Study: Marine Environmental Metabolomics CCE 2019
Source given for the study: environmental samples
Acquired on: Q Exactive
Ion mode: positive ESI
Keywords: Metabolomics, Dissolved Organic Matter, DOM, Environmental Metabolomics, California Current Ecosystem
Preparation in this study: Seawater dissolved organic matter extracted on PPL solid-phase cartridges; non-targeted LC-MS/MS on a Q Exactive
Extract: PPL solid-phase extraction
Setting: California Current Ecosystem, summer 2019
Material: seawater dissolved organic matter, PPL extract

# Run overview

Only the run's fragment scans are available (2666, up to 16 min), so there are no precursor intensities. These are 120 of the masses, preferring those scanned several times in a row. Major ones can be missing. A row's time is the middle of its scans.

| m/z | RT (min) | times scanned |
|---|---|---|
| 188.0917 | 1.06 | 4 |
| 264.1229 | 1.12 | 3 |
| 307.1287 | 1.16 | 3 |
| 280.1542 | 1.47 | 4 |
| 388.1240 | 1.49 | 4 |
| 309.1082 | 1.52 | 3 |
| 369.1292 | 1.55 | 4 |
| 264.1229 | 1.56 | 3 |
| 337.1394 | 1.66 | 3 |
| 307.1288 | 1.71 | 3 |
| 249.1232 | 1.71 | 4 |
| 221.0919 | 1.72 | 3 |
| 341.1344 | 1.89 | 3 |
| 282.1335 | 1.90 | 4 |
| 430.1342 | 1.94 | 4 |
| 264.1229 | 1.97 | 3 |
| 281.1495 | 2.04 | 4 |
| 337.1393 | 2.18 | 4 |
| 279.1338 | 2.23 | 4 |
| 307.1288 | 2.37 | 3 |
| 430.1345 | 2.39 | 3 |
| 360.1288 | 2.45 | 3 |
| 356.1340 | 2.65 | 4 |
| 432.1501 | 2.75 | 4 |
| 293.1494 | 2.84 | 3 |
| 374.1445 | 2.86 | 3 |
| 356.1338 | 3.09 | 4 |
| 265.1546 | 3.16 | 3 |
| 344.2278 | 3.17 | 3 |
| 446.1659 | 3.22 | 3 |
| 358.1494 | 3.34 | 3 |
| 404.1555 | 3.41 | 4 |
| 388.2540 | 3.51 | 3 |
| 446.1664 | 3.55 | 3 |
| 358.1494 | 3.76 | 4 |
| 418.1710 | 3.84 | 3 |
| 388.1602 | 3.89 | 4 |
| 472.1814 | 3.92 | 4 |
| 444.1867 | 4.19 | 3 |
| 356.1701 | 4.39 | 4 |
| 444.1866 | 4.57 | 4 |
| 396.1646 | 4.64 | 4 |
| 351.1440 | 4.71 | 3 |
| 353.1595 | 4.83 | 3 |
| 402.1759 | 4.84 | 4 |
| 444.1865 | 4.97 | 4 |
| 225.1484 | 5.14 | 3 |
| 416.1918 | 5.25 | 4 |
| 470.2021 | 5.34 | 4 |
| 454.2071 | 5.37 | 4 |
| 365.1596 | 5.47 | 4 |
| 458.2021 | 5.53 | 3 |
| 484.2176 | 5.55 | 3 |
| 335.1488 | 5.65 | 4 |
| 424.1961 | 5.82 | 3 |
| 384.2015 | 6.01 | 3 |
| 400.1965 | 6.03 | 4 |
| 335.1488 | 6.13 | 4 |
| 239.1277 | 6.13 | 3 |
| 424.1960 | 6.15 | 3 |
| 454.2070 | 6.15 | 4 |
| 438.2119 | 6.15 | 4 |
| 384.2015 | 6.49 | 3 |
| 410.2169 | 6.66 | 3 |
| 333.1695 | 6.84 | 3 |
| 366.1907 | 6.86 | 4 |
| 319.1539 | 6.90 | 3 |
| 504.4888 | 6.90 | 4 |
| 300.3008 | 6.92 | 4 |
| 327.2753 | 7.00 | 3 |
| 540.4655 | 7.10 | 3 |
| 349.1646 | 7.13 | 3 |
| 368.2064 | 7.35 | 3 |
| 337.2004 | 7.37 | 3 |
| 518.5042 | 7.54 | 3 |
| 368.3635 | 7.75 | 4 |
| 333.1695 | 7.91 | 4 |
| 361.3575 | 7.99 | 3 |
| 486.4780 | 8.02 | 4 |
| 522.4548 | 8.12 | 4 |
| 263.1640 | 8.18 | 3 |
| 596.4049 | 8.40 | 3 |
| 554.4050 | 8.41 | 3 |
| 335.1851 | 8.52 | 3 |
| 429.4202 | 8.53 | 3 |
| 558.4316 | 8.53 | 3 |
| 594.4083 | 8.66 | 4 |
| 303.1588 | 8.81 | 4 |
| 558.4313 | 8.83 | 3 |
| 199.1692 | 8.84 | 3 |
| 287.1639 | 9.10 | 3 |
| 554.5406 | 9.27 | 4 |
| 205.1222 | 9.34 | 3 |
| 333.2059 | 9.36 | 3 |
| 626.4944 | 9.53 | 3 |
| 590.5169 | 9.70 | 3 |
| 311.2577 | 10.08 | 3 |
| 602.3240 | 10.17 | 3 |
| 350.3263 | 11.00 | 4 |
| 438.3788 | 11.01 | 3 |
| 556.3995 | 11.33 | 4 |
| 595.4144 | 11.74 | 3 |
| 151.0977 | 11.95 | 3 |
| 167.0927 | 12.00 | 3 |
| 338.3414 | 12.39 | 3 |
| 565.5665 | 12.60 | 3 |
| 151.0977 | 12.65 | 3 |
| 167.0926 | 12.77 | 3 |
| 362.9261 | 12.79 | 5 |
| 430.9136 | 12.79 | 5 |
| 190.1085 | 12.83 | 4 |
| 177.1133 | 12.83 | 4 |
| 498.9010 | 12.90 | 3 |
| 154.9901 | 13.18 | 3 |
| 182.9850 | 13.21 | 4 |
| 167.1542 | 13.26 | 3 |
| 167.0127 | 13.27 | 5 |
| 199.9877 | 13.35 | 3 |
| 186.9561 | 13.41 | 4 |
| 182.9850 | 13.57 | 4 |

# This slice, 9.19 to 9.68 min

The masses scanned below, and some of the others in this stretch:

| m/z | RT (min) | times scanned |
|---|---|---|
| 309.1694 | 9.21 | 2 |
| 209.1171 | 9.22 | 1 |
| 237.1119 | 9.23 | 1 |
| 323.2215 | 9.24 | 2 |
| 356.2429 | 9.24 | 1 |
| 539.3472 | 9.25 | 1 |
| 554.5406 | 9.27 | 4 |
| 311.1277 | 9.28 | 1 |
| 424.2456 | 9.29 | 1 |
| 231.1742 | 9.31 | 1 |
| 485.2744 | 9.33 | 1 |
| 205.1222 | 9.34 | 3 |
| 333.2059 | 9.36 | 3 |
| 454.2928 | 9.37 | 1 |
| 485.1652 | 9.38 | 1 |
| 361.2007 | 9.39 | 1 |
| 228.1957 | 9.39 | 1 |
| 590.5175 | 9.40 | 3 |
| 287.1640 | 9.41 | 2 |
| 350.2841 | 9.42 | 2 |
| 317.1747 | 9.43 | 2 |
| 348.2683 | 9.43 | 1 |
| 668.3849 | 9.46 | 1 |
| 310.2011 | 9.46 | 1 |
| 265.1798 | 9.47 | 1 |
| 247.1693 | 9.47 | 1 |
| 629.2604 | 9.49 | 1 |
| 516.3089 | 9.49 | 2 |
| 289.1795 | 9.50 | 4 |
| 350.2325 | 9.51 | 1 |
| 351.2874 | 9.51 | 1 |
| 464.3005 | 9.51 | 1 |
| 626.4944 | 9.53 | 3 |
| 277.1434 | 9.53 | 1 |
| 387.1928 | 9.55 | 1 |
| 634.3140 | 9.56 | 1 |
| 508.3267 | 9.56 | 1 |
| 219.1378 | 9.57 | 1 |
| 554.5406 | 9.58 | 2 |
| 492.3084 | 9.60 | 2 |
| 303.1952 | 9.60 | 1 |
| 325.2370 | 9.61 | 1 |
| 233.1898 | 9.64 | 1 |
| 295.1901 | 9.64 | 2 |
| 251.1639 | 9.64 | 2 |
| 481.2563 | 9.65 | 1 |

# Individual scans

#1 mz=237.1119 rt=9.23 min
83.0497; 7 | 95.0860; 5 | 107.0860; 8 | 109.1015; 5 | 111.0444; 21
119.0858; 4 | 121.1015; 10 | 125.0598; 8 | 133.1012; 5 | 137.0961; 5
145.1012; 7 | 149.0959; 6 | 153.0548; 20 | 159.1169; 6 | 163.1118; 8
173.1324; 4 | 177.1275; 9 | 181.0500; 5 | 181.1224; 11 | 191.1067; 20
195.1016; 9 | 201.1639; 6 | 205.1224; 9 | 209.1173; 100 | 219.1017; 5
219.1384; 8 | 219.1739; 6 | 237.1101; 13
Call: Composition C13H17O4+; not identified further. Confidence 0.99.
Assigned peaks: 219.1017 C13H15O3+; 209.1173 C12H17O3+; 195.1016 C11H15O3+; 191.1067 C12H15O2+; 181.1224 C11H17O2+; 181.0500 C9H9O4+; 163.1118 C11H15O+; 159.1169 C12H15+; 153.0548 C8H9O3+; 149.0959 C10H13O+; 137.0961 C9H13O+; 125.0598 C7H9O2+; 119.0858 C9H11+; 111.0444 C6H7O2+; 109.1015 C8H13+; 107.0860 C8H11+; 95.0860 C7H11+; 83.0497 C5H7O+
Structure candidates for C13H16O4 [M+H]+, most likely first: CC1(C)CC(=O)C2=C(C1)OC1OC(=O)CC21C 6%; CC1(C)CC(=O)C2=C(C1)OC1(CCC(=O)O1)C2 6%; something else 88%

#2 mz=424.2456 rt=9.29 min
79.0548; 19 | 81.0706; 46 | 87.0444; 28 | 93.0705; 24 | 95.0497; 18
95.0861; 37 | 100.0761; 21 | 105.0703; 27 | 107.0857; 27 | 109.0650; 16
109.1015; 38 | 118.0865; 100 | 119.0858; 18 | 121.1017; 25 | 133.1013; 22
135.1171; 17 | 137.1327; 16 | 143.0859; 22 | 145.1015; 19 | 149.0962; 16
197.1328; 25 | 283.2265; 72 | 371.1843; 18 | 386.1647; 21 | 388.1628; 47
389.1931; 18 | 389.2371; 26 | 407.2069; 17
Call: Fragments are those of a lysophosphatidylethanolamine. Mass fits LPE 14:1, C19H38NO7P, as [M+H]+. Double-bond position and branching are not determined.
Assigned peaks: 197.1328 C15H17+; 149.0962 C10H13O+; 143.0859 C11H11+; 137.1327 C10H17+; 135.1171 C10H15+; 119.0858 C9H11+; 118.0865 C5H12NO2+; 109.1015 C8H13+; 109.0650 C7H9O+; 107.0857 C8H11+; 105.0703 C8H9+; 100.0761 C5H10NO+; 95.0861 C7H11+; 95.0497 C6H7O+; 93.0705 C7H9+; 87.0444 C4H7O2+; 81.0706 C6H9+; 79.0548 C6H7+

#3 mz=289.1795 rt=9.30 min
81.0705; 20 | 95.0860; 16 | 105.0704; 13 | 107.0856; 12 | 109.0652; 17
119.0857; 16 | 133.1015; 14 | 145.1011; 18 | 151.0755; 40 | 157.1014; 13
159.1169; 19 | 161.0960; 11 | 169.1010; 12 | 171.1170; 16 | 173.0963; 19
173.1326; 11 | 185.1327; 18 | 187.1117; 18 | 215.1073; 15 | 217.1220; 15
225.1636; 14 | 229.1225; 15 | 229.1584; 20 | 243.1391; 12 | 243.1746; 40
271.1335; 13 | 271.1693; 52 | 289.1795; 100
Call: Composition C18H25O3+; not identified further. Confidence 0.97.
Assigned peaks: 289.1795 C18H25O3+ (precursor); 271.1693 C18H23O2+; 243.1746 C17H23O+; 243.1391 C16H19O2+; 229.1225 C15H17O2+; 225.1636 C17H21+; 215.1073 C14H15O2+; 187.1117 C13H15O+; 185.1327 C14H17+; 173.1326 C13H17+; 173.0963 C12H13O+; 171.1170 C13H15+; 169.1010 C13H13+; 161.0960 C11H13O+; 159.1169 C12H15+; 157.1014 C12H13+; 151.0755 C9H11O2+; 119.0857 C9H11+; 109.0652 C7H9O+; 107.0856 C8H11+; 105.0704 C8H9+; 95.0860 C7H11+; 81.0705 C6H9+

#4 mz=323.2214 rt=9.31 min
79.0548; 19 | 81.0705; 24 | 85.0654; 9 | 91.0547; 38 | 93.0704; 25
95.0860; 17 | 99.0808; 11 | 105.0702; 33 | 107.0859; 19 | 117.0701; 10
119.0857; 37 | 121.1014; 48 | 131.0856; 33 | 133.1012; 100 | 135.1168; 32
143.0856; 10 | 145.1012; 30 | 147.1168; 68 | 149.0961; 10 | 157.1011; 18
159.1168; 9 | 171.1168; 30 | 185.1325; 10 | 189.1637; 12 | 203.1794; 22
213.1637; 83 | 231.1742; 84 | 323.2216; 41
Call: Composition C19H31O4+; not identified further. Confidence 1.00.
Assigned peaks: 323.2216 C19H31O4+ (precursor); 231.1742 C16H23O+; 213.1637 C16H21+; 203.1794 C15H23+; 189.1637 C14H21+; 171.1168 C13H15+; 159.1168 C12H15+; 157.1011 C12H13+; 149.0961 C10H13O+; 147.1168 C11H15+; 143.0856 C11H11+; 135.1168 C10H15+; 131.0856 C10H11+; 119.0857 C9H11+; 117.0701 C9H9+; 107.0859 C8H11+; 105.0702 C8H9+; 99.0808 C6H11O+; 95.0860 C7H11+; 93.0704 C7H9+; 91.0547 C7H7+; 85.0654 C5H9O+; 81.0705 C6H9+; 79.0548 C6H7+

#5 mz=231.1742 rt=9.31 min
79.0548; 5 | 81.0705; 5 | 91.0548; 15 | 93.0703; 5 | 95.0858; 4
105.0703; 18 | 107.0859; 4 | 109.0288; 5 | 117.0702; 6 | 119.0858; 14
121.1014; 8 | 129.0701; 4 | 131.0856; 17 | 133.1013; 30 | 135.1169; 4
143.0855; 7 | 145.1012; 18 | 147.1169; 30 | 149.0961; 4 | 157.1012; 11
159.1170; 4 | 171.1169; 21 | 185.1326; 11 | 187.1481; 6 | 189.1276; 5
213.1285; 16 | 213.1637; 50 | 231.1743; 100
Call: Composition C16H23O+; not identified further. Confidence 1.00.
Assigned peaks: 231.1743 C16H23O+ (precursor); 213.1637 C16H21+; 189.1276 C13H17O+; 187.1481 C14H19+; 185.1326 C14H17+; 171.1169 C13H15+; 159.1170 C12H15+; 157.1012 C12H13+; 149.0961 C10H13O+; 147.1169 C11H15+; 143.0855 C11H11+; 135.1169 C10H15+; 131.0856 C10H11+; 129.0701 C10H9+; 119.0858 C9H11+; 117.0702 C9H9+; 107.0859 C8H11+; 105.0703 C8H9+; 95.0858 C7H11+; 93.0703 C7H9+; 91.0548 C7H7+; 81.0705 C6H9+; 79.0548 C6H7+

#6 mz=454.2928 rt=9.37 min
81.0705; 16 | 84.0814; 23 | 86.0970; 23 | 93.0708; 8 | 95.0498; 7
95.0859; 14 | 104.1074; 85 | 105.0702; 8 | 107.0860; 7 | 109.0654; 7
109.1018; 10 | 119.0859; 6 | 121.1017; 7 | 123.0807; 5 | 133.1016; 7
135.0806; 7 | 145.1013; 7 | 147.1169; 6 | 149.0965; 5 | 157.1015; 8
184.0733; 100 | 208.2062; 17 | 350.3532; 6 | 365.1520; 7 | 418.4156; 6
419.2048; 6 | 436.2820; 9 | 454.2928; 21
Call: Fragments are those of a lysophosphatidylcholine. Mass fits LPC 13:0, C21H44NO7P, as [M+H]+. The spectrum gives chain length, not branching or attachment site.
Assigned peaks: 454.2928 C21H45NO7P+ (precursor); 208.2062 C14H26N+; 184.0733 C5H15NO4P+; 157.1015 C12H13+; 149.0965 C10H13O+; 147.1169 C11H15+; 135.0806 C9H11O+; 123.0807 C8H11O+; 119.0859 C9H11+; 109.1018 C8H13+; 109.0654 C7H9O+; 107.0860 C8H11+; 105.0702 C8H9+; 104.1074 C5H14NO+; 95.0859 C7H11+; 95.0498 C6H7O+; 93.0708 C7H9+; 86.0970 C5H12N+; 84.0814 C5H10N+; 81.0705 C6H9+

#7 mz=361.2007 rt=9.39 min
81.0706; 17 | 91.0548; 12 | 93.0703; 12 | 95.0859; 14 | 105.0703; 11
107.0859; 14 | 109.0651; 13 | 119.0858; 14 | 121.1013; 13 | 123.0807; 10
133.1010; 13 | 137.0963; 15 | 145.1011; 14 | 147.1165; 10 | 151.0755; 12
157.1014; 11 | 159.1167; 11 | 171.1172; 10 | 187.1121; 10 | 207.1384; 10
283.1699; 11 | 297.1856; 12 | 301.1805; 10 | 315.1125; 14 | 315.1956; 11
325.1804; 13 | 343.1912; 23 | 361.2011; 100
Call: Composition C21H29O5+; not identified further. Confidence 1.00.
Assigned peaks: 361.2011 C21H29O5+ (precursor); 343.1912 C21H27O4+; 325.1804 C21H25O3+; 315.1956 C20H27O3+; 301.1805 C19H25O3+; 297.1856 C20H25O2+; 283.1699 C19H23O2+; 207.1384 C13H19O2+; 187.1121 C13H15O+; 171.1172 C13H15+; 159.1167 C12H15+; 157.1014 C12H13+; 151.0755 C9H11O2+; 147.1165 C11H15+; 137.0963 C9H13O+; 123.0807 C8H11O+; 119.0858 C9H11+; 109.0651 C7H9O+; 107.0859 C8H11+; 105.0703 C8H9+; 95.0859 C7H11+; 93.0703 C7H9+; 91.0548 C7H7+; 81.0706 C6H9+

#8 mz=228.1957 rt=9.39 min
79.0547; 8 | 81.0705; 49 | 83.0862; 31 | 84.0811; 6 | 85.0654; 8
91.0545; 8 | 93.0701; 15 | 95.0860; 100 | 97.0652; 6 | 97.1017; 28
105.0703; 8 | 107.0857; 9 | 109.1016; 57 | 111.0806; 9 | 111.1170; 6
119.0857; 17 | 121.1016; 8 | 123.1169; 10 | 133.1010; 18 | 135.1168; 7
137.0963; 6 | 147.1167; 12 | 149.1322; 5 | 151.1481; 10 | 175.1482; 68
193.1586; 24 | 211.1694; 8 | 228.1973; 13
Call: Composition C13H26NO2+; not identified further. Confidence 1.00. Class: Fatty Acyls.
Assigned peaks: 228.1973 C13H26NO2+ (precursor); 211.1694 C13H23O2+; 193.1586 C13H21O+; 175.1482 C13H19+; 151.1481 C11H19+; 149.1322 C11H17+; 147.1167 C11H15+; 135.1168 C10H15+; 123.1169 C9H15+; 119.0857 C9H11+; 111.1170 C8H15+; 111.0806 C7H11O+; 109.1016 C8H13+; 107.0857 C8H11+; 105.0703 C8H9+; 97.1017 C7H13+; 97.0652 C6H9O+; 95.0860 C7H11+; 93.0701 C7H9+; 91.0545 C7H7+; 85.0654 C5H9O+; 84.0811 C5H10N+; 83.0862 C6H11+; 81.0705 C6H9+; 79.0547 C6H7+

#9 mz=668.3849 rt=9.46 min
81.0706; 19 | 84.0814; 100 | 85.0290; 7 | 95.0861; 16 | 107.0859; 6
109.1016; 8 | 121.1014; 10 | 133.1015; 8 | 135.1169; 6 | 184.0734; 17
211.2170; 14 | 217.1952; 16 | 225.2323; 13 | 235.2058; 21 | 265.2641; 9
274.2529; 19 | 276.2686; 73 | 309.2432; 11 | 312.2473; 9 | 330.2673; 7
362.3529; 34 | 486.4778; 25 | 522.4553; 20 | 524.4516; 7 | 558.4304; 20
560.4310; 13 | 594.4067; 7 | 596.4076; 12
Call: Composition C31H58NO14+; not identified further. This scan alone may not settle the call. Confidence 0.95.
Assigned peaks: 309.2432 C19H33O3+; 276.2686 C19H34N+; 274.2529 C19H32N+; 235.2058 C16H27O+; 217.1952 C16H25+; 135.1169 C10H15+; 109.1016 C8H13+; 107.0859 C8H11+; 95.0861 C7H11+; 85.0290 C4H5O2+; 81.0706 C6H9+

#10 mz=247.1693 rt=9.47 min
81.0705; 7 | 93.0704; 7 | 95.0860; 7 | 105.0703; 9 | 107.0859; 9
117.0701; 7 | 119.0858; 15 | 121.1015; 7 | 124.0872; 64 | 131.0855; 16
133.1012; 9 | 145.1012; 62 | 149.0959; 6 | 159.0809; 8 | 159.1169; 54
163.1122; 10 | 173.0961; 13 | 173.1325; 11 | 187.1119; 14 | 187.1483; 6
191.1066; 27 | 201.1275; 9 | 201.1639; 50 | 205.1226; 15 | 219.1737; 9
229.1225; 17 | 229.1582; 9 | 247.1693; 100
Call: Composition C16H23O2+; not identified further. Confidence 1.00.
Assigned peaks: 247.1693 C16H23O2+ (precursor); 205.1226 C13H17O2+; 201.1639 C15H21+; 201.1275 C14H17O+; 191.1066 C12H15O2+; 187.1483 C14H19+; 187.1119 C13H15O+; 173.1325 C13H17+; 173.0961 C12H13O+; 163.1122 C11H15O+; 159.1169 C12H15+; 159.0809 C11H11O+; 149.0959 C10H13O+; 131.0855 C10H11+; 119.0858 C9H11+; 117.0701 C9H9+; 107.0859 C8H11+; 105.0703 C8H9+; 95.0860 C7H11+; 93.0704 C7H9+; 81.0705 C6H9+

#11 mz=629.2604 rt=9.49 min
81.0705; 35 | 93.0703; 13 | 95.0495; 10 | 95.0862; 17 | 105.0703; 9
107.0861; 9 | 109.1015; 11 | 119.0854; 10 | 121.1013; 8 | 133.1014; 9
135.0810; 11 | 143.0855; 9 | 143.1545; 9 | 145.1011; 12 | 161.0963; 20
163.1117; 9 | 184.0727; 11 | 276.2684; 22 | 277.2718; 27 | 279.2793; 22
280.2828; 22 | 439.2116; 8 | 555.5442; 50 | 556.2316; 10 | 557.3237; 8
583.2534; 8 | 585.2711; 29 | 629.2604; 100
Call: Ion C34H37N4O8+, likely [M+H]+ of C34H36N4O8; structure open. This scan alone may not settle the call. Confidence 0.77.
Assigned peaks: 629.2604 C34H37N4O8+ (precursor); 585.2711 C33H37N4O6+; 439.2116 C24H29N3O5+•; 163.1117 C11H15O+; 161.0963 C11H13O+; 143.1545 C8H19N2+; 143.0855 C11H11+; 135.0810 C9H11O+; 119.0854 C9H11+; 109.1015 C8H13+; 107.0861 C8H11+; 105.0703 C8H9+; 95.0862 C7H11+; 95.0495 C6H7O+; 93.0703 C7H9+; 81.0705 C6H9+

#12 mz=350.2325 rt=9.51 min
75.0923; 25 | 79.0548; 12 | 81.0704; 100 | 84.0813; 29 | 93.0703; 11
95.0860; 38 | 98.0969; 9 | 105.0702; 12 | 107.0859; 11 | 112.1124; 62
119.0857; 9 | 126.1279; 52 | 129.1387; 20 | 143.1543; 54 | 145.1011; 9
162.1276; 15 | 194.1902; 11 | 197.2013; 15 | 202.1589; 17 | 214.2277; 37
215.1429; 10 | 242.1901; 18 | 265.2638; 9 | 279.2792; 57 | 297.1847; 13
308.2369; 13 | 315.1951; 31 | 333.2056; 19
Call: Composition C20H32NO4+; not identified further. This scan alone may not settle the call. Confidence 0.94.
Assigned peaks: 215.1429 C15H19O+; 202.1589 C14H20N+; 194.1902 C13H24N+; 162.1276 C11H16N+; 119.0857 C9H11+; 107.0859 C8H11+; 105.0702 C8H9+; 95.0860 C7H11+; 93.0703 C7H9+; 81.0704 C6H9+; 79.0548 C6H7+

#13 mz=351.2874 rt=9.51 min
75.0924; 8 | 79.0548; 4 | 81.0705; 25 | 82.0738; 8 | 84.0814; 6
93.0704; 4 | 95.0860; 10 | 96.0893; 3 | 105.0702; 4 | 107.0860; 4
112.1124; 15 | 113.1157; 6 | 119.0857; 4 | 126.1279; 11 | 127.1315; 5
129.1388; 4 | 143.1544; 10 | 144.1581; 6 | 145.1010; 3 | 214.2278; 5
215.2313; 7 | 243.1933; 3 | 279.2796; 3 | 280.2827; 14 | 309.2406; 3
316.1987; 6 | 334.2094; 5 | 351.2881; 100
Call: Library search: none. No confident formula. Precursor loses C3H6 to 309.2406. Fragments with one fitting formula: 143.1544 C8H19N2+, 129.1388 C7H17N2+, 126.1279 C8H16N+, 119.0857 C9H11+, 112.1124 C7H14N+, 107.0860 C8H11+, 105.0702 C8H9+, 95.0860 C7H11+, 93.0704 C7H9+, 84.0814 C5H10N+, 81.0705 C6H9+, 79.0548 C6H7+, 75.0924 C3H11N2+.

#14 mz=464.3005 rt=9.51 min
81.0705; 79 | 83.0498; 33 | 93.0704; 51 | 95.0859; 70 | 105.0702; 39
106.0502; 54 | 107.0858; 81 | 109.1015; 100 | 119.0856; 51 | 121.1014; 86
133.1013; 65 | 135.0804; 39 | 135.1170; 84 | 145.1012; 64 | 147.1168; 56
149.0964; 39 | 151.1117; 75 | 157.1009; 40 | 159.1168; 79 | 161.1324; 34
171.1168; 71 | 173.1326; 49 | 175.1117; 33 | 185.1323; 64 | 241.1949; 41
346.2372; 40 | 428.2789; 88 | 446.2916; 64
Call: Ion C26H42NO6+, likely [M+H]+ of C26H41NO6; structure open. Confidence 0.88.
Assigned peaks: 446.2916 C26H40NO5+; 241.1949 C18H25+; 185.1323 C14H17+; 175.1117 C12H15O+; 173.1326 C13H17+; 171.1168 C13H15+; 161.1324 C12H17+; 159.1168 C12H15+; 157.1009 C12H13+; 151.1117 C10H15O+; 149.0964 C10H13O+; 147.1168 C11H15+; 135.1170 C10H15+; 135.0804 C9H11O+; 119.0856 C9H11+; 109.1015 C8H13+; 107.0858 C8H11+; 106.0502 C3H8NO3+; 105.0702 C8H9+; 95.0859 C7H11+; 93.0704 C7H9+; 83.0498 C5H7O+; 81.0705 C6H9+

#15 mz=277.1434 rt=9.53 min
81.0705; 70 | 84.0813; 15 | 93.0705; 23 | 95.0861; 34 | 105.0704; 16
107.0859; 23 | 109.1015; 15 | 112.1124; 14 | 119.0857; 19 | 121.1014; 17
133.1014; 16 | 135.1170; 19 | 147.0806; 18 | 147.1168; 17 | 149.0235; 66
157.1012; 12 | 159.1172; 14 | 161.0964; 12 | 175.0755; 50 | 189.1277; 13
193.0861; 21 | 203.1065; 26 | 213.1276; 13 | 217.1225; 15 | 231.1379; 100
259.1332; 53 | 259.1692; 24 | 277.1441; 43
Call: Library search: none. No confident formula. Precursor loses H2O to 259.1332, CH2O2 to 231.1379, C2H4O2 to 217.1225, CH2O2 + H2O to 213.1276. Fragments with one fitting formula: 161.0964 C11H13O+, 159.1172 C12H15+, 149.0235 C8H5O3+, 147.0806 C10H11O+, 135.1170 C10H15+, 119.0857 C9H11+, 112.1124 C7H14N+, 109.1015 C8H13+, 107.0859 C8H11+, 105.0704 C8H9+, 95.0861 C7H11+, 93.0705 C7H9+, 84.0813 C5H10N+, 81.0705 C6H9+.

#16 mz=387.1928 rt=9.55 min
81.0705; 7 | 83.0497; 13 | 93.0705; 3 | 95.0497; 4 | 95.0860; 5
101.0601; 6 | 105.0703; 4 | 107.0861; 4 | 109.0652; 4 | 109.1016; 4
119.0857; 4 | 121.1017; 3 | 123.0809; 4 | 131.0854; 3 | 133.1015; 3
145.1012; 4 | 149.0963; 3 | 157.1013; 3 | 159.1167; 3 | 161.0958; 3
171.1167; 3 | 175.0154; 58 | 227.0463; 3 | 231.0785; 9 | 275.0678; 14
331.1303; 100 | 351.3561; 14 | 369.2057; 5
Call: Tentative composition C21H27N2O5+. Confidence 0.75.
Assigned peaks: 331.1303 C17H19N2O5+; 275.0678 C13H11N2O5+; 107.0861 C8H11+; 105.0703 C8H9+; 101.0601 C5H9O2+; 95.0860 C7H11+; 95.0497 C6H7O+; 83.0497 C5H7O+; 81.0705 C6H9+

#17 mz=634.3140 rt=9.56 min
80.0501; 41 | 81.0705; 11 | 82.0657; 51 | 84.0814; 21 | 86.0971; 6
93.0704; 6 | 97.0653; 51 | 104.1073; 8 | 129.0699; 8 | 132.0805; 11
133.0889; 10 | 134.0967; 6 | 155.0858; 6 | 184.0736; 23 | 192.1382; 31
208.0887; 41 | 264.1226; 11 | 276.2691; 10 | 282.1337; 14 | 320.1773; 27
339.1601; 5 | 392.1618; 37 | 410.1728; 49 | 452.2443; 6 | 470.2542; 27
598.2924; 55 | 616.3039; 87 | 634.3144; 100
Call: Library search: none. No confident formula. Fragments with one fitting formula: 155.0858 C12H11+, 134.0967 C9H12N+, 129.0699 C10H9+, 104.1073 C5H14NO+, 97.0653 C6H9O+, 93.0704 C7H9+, 86.0971 C5H12N+, 84.0814 C5H10N+, 82.0657 C5H8N+, 81.0705 C6H9+, 80.0501 C5H6N+.

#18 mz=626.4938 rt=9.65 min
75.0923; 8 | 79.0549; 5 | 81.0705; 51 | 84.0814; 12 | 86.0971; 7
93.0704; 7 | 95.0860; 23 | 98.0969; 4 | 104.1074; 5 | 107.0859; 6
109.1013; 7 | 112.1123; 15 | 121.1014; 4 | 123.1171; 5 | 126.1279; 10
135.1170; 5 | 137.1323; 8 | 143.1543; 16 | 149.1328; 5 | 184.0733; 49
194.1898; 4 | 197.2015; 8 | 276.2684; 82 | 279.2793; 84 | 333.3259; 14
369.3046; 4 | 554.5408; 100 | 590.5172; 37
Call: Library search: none. No confident formula. Fragments with one fitting formula: 143.1543 C8H19N2+, 126.1279 C8H16N+, 112.1123 C7H14N+, 109.1013 C8H13+, 107.0859 C8H11+, 104.1074 C5H14NO+, 95.0860 C7H11+, 93.0704 C7H9+, 86.0971 C5H12N+, 84.0814 C5H10N+, 81.0705 C6H9+, 75.0923 C3H11N2+.

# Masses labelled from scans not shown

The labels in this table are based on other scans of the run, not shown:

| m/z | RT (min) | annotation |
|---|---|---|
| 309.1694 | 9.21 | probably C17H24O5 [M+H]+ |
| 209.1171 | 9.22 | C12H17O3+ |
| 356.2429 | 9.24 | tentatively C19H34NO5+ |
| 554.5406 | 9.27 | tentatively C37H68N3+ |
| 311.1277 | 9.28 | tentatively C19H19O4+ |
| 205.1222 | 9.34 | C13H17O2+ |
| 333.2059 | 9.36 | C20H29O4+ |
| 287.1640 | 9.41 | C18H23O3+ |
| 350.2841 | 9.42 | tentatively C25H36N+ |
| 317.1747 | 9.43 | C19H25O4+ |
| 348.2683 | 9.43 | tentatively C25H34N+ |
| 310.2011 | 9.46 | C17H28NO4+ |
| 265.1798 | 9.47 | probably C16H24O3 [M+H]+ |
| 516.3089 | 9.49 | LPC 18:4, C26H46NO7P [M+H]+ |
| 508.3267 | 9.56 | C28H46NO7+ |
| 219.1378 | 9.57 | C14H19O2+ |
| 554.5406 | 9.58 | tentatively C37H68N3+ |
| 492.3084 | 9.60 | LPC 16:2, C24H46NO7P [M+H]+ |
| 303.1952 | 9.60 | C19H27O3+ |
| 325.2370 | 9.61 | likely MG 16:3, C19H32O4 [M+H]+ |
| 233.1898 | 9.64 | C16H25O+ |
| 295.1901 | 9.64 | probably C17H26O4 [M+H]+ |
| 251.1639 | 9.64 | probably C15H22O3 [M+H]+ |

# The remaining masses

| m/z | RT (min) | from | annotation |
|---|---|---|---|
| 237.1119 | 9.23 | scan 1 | C13H17O4+ |
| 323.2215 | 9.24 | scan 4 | C19H31O4+ |
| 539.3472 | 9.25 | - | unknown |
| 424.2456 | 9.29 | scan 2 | LPE 14:1, C19H38NO7P [M+H]+ |
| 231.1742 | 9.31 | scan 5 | C16H23O+ |
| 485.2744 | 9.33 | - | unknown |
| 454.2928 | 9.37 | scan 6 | LPC 13:0, C21H44NO7P [M+H]+ |
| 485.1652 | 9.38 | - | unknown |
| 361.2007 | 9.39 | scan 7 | C21H29O5+ |
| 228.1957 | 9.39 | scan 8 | C13H26NO2+ |
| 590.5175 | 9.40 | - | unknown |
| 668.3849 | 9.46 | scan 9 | probably C31H58NO14+ |
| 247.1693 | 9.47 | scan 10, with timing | probably [M+H-H2O]+ of the molecule that gives 265.1798 (C16H24O3) |
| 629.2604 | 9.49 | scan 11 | probably C34H36N4O8 [M+H]+ |
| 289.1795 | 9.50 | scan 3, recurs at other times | C18H25O3+ (perhaps background, or a peak's tail) |
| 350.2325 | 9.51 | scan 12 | probably C20H32NO4+ |
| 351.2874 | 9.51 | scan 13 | unknown |
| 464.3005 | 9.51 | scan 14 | probably C26H41NO6 [M+H]+ |
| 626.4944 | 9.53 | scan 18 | unknown |
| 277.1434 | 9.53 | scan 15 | unknown |
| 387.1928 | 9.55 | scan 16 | tentatively C21H27N2O5+ |
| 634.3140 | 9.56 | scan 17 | unknown |
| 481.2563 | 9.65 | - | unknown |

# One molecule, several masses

- At 9.47 min, 2 masses probably come from one molecule, C16H24O3: 265.1798 [M+H]+ and 247.1693 [M+H-H2O]+.